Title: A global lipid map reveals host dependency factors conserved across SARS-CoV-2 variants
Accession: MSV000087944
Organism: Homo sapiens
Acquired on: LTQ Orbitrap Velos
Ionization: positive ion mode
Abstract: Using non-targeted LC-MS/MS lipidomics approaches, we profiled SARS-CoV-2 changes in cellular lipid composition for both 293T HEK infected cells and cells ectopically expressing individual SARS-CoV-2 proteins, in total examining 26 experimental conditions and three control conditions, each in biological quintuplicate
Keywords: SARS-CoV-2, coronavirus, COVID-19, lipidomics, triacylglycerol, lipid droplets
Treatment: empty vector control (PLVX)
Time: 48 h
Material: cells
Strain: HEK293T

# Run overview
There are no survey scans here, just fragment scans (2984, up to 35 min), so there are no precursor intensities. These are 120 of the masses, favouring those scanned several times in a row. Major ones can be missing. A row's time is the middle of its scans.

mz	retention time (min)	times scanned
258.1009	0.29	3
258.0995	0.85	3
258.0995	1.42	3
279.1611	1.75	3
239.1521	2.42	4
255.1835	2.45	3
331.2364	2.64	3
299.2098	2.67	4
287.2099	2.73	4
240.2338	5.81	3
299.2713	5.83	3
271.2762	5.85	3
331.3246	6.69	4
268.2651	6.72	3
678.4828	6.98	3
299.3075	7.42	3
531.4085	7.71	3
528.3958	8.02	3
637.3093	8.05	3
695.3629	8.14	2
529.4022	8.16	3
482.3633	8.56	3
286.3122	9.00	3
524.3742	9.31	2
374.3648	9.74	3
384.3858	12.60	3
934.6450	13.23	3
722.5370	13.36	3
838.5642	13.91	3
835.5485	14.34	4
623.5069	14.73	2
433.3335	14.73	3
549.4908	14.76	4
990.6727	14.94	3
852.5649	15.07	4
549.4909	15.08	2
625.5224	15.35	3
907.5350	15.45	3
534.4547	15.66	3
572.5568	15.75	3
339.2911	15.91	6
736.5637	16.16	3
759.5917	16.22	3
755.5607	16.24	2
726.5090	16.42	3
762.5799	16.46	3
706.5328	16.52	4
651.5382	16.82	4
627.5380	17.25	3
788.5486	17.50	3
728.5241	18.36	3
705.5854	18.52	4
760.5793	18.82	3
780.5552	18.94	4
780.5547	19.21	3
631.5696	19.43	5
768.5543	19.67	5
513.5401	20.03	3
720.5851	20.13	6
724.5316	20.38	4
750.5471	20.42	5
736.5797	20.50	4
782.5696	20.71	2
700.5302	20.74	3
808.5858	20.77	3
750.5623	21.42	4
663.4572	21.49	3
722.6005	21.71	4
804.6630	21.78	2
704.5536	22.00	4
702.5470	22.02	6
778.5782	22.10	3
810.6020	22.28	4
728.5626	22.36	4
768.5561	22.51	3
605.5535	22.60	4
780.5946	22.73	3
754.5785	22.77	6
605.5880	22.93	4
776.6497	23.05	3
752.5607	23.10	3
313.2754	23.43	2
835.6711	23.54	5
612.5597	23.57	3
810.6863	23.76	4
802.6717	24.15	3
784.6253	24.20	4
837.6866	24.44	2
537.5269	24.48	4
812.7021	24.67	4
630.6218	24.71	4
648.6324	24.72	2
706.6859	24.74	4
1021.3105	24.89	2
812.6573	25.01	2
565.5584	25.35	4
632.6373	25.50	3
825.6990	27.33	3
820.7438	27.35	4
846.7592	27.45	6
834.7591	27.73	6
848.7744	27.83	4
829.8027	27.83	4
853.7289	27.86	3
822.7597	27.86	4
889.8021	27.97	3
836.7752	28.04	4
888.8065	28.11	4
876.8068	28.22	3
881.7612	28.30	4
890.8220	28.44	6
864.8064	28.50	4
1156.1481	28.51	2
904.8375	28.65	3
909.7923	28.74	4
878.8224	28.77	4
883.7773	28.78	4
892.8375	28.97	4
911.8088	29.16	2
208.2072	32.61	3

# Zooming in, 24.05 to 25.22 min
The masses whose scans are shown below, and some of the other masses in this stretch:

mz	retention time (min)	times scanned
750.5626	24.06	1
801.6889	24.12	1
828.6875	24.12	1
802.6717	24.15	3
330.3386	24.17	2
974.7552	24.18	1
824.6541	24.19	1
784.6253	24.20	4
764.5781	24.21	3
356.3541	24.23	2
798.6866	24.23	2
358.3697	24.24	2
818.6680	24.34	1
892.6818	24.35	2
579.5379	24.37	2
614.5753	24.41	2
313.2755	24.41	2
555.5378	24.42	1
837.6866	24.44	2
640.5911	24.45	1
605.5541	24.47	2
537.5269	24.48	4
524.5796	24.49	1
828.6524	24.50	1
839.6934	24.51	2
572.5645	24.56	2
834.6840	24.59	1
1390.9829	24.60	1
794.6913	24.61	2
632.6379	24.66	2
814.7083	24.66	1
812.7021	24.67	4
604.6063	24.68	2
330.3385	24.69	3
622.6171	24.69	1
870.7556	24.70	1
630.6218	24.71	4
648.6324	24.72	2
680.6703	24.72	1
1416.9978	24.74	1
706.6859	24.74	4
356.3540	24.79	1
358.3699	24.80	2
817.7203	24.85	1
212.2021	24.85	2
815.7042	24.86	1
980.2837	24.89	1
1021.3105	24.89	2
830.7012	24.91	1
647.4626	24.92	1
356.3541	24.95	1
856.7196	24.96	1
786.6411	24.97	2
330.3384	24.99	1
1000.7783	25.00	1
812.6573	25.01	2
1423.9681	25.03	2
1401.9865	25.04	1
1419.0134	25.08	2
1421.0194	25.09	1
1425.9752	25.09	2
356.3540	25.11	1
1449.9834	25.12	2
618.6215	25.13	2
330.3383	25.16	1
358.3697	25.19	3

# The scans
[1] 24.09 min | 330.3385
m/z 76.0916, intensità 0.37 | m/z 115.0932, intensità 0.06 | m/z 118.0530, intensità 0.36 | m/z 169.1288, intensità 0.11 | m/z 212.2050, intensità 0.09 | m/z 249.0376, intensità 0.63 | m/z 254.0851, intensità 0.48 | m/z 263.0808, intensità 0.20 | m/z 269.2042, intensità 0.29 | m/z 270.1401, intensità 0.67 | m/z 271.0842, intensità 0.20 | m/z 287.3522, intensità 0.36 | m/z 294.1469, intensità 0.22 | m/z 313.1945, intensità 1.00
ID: Best ion formula, uncertain: C20H44NO2+. Some main peaks are unassigned, so the spectrum may be mixed.

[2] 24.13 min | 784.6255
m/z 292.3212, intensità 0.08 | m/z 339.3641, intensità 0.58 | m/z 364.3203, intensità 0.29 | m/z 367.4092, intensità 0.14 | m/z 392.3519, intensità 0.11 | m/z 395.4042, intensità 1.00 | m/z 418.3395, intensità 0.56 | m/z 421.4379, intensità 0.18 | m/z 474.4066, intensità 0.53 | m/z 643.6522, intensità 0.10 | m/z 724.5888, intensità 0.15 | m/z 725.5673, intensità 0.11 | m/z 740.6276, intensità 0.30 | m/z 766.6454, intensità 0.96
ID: Best ion formula, uncertain: C45H87NO7P+.

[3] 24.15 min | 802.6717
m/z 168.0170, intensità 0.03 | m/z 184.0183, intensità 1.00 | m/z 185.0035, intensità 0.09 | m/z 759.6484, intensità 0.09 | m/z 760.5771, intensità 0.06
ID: Ion formula C46H93NO7P+; adduct and structure open. A better scan would help confirm this.

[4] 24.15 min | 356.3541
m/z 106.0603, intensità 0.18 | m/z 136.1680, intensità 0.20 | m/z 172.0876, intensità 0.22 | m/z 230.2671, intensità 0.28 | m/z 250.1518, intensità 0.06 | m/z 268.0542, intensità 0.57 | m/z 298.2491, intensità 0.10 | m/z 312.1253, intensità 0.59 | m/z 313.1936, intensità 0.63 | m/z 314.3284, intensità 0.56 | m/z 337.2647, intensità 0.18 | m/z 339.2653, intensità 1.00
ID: Ion formula C22H46NO2+; adduct and structure open. Some main peaks are unassigned, so the spectrum may be mixed.

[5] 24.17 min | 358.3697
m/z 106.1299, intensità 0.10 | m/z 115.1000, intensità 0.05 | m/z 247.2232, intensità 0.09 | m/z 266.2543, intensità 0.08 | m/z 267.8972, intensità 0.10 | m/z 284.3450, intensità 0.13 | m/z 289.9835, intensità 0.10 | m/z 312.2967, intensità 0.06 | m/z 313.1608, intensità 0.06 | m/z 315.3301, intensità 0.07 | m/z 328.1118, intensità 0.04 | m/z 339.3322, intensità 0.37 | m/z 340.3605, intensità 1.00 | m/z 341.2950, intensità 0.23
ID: Best ion formula, uncertain: C22H48NO2+.
Peaks:
m/z 340.3605 C22H46NO+ loss of H2O

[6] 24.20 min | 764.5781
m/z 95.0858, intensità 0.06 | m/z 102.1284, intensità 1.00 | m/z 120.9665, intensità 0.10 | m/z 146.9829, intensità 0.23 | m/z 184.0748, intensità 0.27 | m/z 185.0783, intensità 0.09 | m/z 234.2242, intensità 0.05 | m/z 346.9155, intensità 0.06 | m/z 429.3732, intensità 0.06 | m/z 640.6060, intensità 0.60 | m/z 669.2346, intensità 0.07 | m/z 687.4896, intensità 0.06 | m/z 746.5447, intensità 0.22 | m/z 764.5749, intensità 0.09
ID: Fragments with one fitting formula: 102.1284 C6H16N+, 95.0858 C7H11+.

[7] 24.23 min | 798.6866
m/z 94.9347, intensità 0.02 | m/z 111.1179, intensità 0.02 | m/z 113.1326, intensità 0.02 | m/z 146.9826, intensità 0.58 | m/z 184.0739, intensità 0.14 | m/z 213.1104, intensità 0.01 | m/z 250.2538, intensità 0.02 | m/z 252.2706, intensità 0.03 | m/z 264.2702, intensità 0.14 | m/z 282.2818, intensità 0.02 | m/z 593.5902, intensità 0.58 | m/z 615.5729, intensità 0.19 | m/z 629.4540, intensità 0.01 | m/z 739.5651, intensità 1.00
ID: Best ion formula, uncertain: C47H92NO8+. A better scan would help confirm this.

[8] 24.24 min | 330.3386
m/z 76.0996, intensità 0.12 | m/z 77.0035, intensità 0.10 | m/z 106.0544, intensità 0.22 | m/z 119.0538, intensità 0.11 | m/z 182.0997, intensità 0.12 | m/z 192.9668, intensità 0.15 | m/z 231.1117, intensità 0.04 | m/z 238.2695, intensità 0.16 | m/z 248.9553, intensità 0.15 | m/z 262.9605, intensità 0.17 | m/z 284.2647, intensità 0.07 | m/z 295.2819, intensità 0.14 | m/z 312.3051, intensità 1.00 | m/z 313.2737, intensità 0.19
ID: Ion formula C20H44NO2+; adduct and structure open. Some main peaks are unassigned, so the spectrum may be mixed.

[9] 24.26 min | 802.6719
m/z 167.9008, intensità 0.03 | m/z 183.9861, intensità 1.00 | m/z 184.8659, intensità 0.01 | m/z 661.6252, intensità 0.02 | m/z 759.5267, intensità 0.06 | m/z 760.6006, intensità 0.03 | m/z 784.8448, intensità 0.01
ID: Best ion formula, uncertain: C46H93NO7P+. A better scan would help confirm this.

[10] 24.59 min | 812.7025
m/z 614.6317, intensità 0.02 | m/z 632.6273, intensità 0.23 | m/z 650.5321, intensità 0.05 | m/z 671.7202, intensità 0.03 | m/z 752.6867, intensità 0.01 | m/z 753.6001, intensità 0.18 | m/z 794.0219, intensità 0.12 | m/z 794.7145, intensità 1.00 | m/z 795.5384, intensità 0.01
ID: Ion formula C48H94NO8+; adduct and structure open. A better scan would help confirm this. Some main peaks are unassigned, so the spectrum may be mixed.

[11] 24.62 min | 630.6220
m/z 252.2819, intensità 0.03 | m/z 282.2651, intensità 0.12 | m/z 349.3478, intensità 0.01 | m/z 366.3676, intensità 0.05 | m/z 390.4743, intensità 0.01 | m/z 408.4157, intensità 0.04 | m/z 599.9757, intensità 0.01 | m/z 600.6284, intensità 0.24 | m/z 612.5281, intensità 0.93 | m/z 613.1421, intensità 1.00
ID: Ion formula C42H80NO2+; adduct and structure open. A better scan would help confirm this. Some main peaks are unassigned, so the spectrum may be mixed.

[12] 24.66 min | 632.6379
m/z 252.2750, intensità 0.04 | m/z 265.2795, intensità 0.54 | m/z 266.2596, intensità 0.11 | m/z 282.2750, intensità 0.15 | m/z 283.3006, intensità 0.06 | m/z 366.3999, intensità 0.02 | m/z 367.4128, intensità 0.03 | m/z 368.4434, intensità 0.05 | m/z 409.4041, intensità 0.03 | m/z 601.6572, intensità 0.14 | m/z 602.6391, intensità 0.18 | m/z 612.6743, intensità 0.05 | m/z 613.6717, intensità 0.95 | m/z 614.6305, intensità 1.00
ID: Best ion formula, uncertain: C42H82NO2+. A better scan would help confirm this. Some main peaks are unassigned, so the spectrum may be mixed.

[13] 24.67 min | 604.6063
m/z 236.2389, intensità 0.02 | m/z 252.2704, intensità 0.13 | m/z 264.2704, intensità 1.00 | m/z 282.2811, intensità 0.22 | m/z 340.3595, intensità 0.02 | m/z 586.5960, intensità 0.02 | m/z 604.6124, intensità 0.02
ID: Ion formula C40H78NO2+; adduct and structure open. Likely class: Sphingolipids.
Peaks:
m/z 252.2704 C17H34N+
m/z 264.2704 C18H34N+
m/z 282.2811 C18H36NO+
m/z 604.6124 precursor

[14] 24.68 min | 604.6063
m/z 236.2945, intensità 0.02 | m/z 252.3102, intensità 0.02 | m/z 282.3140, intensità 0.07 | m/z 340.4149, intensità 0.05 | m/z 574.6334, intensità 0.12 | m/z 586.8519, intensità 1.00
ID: Ion formula C40H78NO2+; adduct and structure open. A better scan would help confirm this. Some main peaks are unassigned, so the spectrum may be mixed.

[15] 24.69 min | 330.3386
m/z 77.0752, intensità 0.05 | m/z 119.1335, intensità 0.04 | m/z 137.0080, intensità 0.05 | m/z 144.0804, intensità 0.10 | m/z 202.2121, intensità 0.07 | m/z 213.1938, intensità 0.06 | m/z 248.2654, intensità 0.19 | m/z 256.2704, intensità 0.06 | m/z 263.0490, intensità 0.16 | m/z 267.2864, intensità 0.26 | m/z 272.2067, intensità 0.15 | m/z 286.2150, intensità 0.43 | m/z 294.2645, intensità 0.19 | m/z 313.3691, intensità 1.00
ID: Ion formula C20H44NO2+; adduct and structure open. Some main peaks are unassigned, so the spectrum may be mixed.

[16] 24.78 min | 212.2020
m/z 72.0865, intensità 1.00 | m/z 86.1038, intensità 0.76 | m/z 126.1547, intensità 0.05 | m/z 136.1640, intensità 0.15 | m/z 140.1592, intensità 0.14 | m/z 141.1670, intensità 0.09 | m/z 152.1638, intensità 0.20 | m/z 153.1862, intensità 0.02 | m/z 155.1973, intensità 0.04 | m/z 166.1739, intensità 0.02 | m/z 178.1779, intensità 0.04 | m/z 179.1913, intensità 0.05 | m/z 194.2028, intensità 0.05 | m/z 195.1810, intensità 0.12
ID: Best ion formula, uncertain: C13H26NO+. Some main peaks are unassigned, so the spectrum may be mixed.

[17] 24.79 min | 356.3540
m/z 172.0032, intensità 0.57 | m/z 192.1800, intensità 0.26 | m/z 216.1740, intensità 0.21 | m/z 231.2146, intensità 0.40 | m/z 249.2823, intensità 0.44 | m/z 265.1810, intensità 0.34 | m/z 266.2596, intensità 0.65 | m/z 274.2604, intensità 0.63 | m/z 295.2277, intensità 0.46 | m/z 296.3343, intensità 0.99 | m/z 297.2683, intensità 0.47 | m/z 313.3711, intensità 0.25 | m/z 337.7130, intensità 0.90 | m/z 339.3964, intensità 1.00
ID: Best ion formula, uncertain: C22H46NO2+. Some main peaks are unassigned, so the spectrum may be mixed.

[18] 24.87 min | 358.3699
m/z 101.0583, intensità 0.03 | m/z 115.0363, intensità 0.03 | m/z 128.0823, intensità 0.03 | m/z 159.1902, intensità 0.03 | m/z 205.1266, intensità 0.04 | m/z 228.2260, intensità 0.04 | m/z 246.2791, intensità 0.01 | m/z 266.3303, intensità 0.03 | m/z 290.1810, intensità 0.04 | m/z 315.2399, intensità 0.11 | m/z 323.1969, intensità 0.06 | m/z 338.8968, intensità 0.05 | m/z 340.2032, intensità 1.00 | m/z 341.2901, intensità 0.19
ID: Best ion formula, uncertain: C22H48NO2+. Some main peaks are unassigned, so the spectrum may be mixed.

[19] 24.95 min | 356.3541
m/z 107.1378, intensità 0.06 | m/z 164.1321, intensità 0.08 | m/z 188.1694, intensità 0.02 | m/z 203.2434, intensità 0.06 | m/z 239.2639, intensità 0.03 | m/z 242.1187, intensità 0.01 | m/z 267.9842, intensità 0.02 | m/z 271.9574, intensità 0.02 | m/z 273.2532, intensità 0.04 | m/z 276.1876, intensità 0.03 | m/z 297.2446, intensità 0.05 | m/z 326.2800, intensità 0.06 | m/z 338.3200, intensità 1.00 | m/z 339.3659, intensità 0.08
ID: Ion formula C22H46NO2+; adduct and structure open.

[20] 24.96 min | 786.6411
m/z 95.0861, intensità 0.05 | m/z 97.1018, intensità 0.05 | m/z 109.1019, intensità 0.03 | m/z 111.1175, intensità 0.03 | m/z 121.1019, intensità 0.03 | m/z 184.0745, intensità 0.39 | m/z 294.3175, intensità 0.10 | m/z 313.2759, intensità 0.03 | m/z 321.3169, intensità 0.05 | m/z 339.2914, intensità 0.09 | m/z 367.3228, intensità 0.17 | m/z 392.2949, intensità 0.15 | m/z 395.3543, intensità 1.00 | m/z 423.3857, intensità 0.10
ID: Tentatively the lipid PE O-40:2 (C45H88NO7P, [M+H]+).
Peaks:
m/z 95.0861 C7H11+
m/z 97.1018 C7H13+
m/z 184.0745 C5H15NO4P+
m/z 294.3175 C20H40N+
m/z 321.3169 C22H41O+
m/z 339.2914 C21H39O3+
m/z 367.3228 C23H43O3+
m/z 392.2949 C20H43NO4P+
m/z 395.3543 C25H47O3+
m/z 423.3857 C27H51O3+

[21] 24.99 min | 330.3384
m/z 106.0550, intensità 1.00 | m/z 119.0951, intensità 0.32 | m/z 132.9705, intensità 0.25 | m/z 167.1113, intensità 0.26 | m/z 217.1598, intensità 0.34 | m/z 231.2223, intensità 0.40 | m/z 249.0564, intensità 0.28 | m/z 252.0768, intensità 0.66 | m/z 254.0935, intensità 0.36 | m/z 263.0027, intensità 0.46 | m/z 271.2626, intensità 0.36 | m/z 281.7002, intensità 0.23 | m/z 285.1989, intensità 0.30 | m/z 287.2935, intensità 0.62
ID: Best ion formula, uncertain: C20H44NO2+. Some main peaks are unassigned, so the spectrum may be mixed.

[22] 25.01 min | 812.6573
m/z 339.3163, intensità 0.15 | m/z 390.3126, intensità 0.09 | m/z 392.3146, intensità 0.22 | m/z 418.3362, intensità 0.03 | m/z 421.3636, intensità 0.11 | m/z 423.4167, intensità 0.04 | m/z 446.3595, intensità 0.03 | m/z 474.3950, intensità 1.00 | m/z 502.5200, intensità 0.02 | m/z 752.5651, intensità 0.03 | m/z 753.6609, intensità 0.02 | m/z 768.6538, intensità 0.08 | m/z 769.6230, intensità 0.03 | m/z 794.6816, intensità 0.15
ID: Ion formula C47H91NO7P+; adduct and structure open. A better scan would help confirm this.

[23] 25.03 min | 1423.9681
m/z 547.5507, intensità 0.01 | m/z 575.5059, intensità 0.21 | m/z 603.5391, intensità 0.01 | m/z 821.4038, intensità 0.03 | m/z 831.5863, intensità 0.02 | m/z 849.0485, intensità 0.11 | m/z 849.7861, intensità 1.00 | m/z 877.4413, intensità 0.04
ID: Best ion formula, uncertain: C77H142NaO17P2+. A better scan would help confirm this. Some main peaks are unassigned, so the spectrum may be mixed.

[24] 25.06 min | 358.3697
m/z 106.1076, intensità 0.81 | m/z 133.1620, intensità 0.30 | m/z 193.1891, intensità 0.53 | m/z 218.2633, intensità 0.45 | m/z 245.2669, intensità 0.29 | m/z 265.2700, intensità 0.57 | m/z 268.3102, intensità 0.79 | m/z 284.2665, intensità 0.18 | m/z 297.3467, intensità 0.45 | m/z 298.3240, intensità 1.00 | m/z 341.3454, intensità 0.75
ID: Ion formula C22H48NO2+; adduct and structure open.

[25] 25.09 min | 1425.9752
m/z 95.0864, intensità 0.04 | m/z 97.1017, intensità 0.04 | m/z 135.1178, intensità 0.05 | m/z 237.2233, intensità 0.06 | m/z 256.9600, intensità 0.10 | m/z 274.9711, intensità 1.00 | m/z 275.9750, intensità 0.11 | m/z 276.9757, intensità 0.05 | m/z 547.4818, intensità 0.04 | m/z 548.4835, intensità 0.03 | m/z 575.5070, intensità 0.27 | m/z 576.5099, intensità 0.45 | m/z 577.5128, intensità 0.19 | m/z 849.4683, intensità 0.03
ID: Best ion formula, uncertain: C77H142NaO17P2+. What was isolated is the M+2 isotope of that ion.

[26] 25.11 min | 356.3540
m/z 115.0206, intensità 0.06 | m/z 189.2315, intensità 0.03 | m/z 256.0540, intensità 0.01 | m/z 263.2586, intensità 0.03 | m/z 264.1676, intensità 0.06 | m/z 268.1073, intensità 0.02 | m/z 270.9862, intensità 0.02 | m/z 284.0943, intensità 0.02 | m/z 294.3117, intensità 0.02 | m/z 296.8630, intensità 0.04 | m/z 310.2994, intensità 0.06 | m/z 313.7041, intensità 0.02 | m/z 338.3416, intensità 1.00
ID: Best ion formula, uncertain: C22H46NO2+.

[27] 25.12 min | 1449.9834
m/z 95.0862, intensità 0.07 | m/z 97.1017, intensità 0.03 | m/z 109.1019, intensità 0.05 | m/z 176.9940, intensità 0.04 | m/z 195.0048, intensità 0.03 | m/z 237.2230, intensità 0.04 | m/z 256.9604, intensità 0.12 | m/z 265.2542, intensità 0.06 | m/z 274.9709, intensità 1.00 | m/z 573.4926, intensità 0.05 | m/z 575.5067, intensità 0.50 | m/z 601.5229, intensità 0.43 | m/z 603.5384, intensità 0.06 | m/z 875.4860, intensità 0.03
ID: Best ion formula, uncertain: C79H144NaO17P2+.
Peaks:
m/z 95.0862 C7H11+
m/z 109.1019 C8H13+
m/z 256.9604 C3H8NaO8P2+
m/z 265.2542 C18H33O+
m/z 274.9709 C3H10NaO9P2+

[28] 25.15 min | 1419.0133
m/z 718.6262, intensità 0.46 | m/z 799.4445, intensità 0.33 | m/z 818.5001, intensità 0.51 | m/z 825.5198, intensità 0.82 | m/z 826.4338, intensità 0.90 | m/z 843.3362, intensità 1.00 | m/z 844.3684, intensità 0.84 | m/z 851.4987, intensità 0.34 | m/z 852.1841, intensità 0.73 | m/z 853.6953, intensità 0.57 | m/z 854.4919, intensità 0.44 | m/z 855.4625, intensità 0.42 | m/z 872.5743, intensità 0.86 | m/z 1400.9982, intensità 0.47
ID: Best ion formula, uncertain: C77H146NO17P2+. Some main peaks are unassigned, so the spectrum may be mixed.

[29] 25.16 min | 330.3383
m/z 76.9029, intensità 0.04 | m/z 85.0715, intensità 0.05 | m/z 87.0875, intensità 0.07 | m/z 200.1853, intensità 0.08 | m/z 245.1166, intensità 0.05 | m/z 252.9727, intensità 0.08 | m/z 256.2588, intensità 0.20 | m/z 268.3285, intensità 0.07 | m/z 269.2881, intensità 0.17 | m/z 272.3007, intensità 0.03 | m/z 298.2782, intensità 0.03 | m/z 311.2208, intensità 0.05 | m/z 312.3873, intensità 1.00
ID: Best ion formula, uncertain: C20H44NO2+. Some main peaks are unassigned, so the spectrum may be mixed.

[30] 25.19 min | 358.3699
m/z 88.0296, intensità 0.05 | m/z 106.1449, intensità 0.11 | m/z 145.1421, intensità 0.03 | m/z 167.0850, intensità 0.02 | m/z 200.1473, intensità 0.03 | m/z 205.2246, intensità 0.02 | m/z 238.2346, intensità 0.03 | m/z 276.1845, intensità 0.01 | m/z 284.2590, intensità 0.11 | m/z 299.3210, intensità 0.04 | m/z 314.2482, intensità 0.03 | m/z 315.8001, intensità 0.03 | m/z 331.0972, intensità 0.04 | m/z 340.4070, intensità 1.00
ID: Best ion formula, uncertain: C22H48NO2+. Some main peaks are unassigned, so the spectrum may be mixed.

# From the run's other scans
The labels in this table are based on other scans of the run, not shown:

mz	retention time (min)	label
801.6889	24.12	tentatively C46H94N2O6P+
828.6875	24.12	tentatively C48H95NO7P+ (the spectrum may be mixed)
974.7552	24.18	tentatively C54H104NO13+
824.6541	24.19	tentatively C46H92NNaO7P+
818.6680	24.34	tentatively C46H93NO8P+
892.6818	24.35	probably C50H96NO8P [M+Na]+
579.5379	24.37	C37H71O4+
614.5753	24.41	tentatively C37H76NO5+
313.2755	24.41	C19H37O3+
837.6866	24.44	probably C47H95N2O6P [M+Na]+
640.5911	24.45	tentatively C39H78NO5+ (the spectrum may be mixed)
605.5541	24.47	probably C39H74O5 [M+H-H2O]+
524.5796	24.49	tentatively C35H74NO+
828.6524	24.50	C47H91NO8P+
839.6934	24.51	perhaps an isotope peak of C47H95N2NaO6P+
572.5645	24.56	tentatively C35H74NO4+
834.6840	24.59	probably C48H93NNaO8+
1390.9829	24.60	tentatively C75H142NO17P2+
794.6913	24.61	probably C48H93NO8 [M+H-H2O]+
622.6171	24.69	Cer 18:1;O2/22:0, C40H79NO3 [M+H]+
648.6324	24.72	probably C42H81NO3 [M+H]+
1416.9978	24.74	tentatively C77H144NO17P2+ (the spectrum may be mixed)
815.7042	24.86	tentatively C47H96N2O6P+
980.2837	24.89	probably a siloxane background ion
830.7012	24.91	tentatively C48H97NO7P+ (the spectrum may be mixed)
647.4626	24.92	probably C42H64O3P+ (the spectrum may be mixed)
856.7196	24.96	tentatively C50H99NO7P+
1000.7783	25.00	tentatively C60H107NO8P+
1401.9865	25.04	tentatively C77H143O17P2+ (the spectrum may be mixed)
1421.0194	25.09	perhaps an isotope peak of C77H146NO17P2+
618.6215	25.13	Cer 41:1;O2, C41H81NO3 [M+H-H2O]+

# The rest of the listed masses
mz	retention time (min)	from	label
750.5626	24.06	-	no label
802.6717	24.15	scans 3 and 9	probably C46H93NO7P+
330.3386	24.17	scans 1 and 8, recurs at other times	tentatively C20H44NO2+ (the spectrum may be mixed) (perhaps background, or a peak's tail)
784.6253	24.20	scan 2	tentatively C45H87NO7P+
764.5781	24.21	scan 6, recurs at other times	no label (perhaps background, or a peak's tail)
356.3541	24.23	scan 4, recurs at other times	probably C22H46NO2+ (the spectrum may be mixed) (perhaps background, or a peak's tail)
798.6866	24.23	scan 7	tentatively C47H92NO8+
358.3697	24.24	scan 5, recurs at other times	tentatively C22H48NO2+ (perhaps background, or a peak's tail)
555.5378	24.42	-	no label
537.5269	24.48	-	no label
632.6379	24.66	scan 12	tentatively C42H82NO2+ (the spectrum may be mixed)
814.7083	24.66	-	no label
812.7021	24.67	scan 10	probably C48H94NO8+ (the spectrum may be mixed)
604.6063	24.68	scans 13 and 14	C40H78NO2+
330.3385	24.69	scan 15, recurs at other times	probably C20H44NO2+ (the spectrum may be mixed) (perhaps background, or a peak's tail)
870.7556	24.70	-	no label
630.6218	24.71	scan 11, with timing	probably [M+H-H2O]+ of the molecule that gives 648.6324 (C42H81NO3)
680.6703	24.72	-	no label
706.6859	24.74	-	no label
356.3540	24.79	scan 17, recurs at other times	tentatively C22H46NO2+ (the spectrum may be mixed) (perhaps background, or a peak's tail)
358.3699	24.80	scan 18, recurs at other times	tentatively C22H48NO2+ (the spectrum may be mixed) (perhaps background, or a peak's tail)
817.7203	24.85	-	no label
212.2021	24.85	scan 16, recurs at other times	tentatively C13H26NO+ (the spectrum may be mixed) (perhaps background, or a peak's tail)
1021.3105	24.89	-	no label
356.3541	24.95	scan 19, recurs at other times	C22H46NO2+ (perhaps background, or a peak's tail)
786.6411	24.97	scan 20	tentatively PE O-40:2, C45H88NO7P [M+H]+
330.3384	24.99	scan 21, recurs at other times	tentatively C20H44NO2+ (the spectrum may be mixed) (perhaps background, or a peak's tail)
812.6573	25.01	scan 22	probably C47H91NO7P+
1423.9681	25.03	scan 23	tentatively C77H142NaO17P2+ (the spectrum may be mixed)
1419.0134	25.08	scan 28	tentatively C77H146NO17P2+ (the spectrum may be mixed)
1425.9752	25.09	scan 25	perhaps an isotope peak of C77H142NaO17P2+
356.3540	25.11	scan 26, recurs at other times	tentatively C22H46NO2+ (perhaps background, or a peak's tail)
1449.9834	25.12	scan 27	tentatively C79H144NaO17P2+
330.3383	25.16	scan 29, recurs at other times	tentatively C20H44NO2+ (the spectrum may be mixed) (perhaps background, or a peak's tail)
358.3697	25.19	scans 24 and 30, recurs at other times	probably C22H48NO2+ (perhaps background, or a peak's tail)

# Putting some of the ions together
- At 24.72 min, 2 masses probably come from one molecule, C42H81NO3: 648.6324 [M+H]+ and 630.6218 [M+H-H2O]+.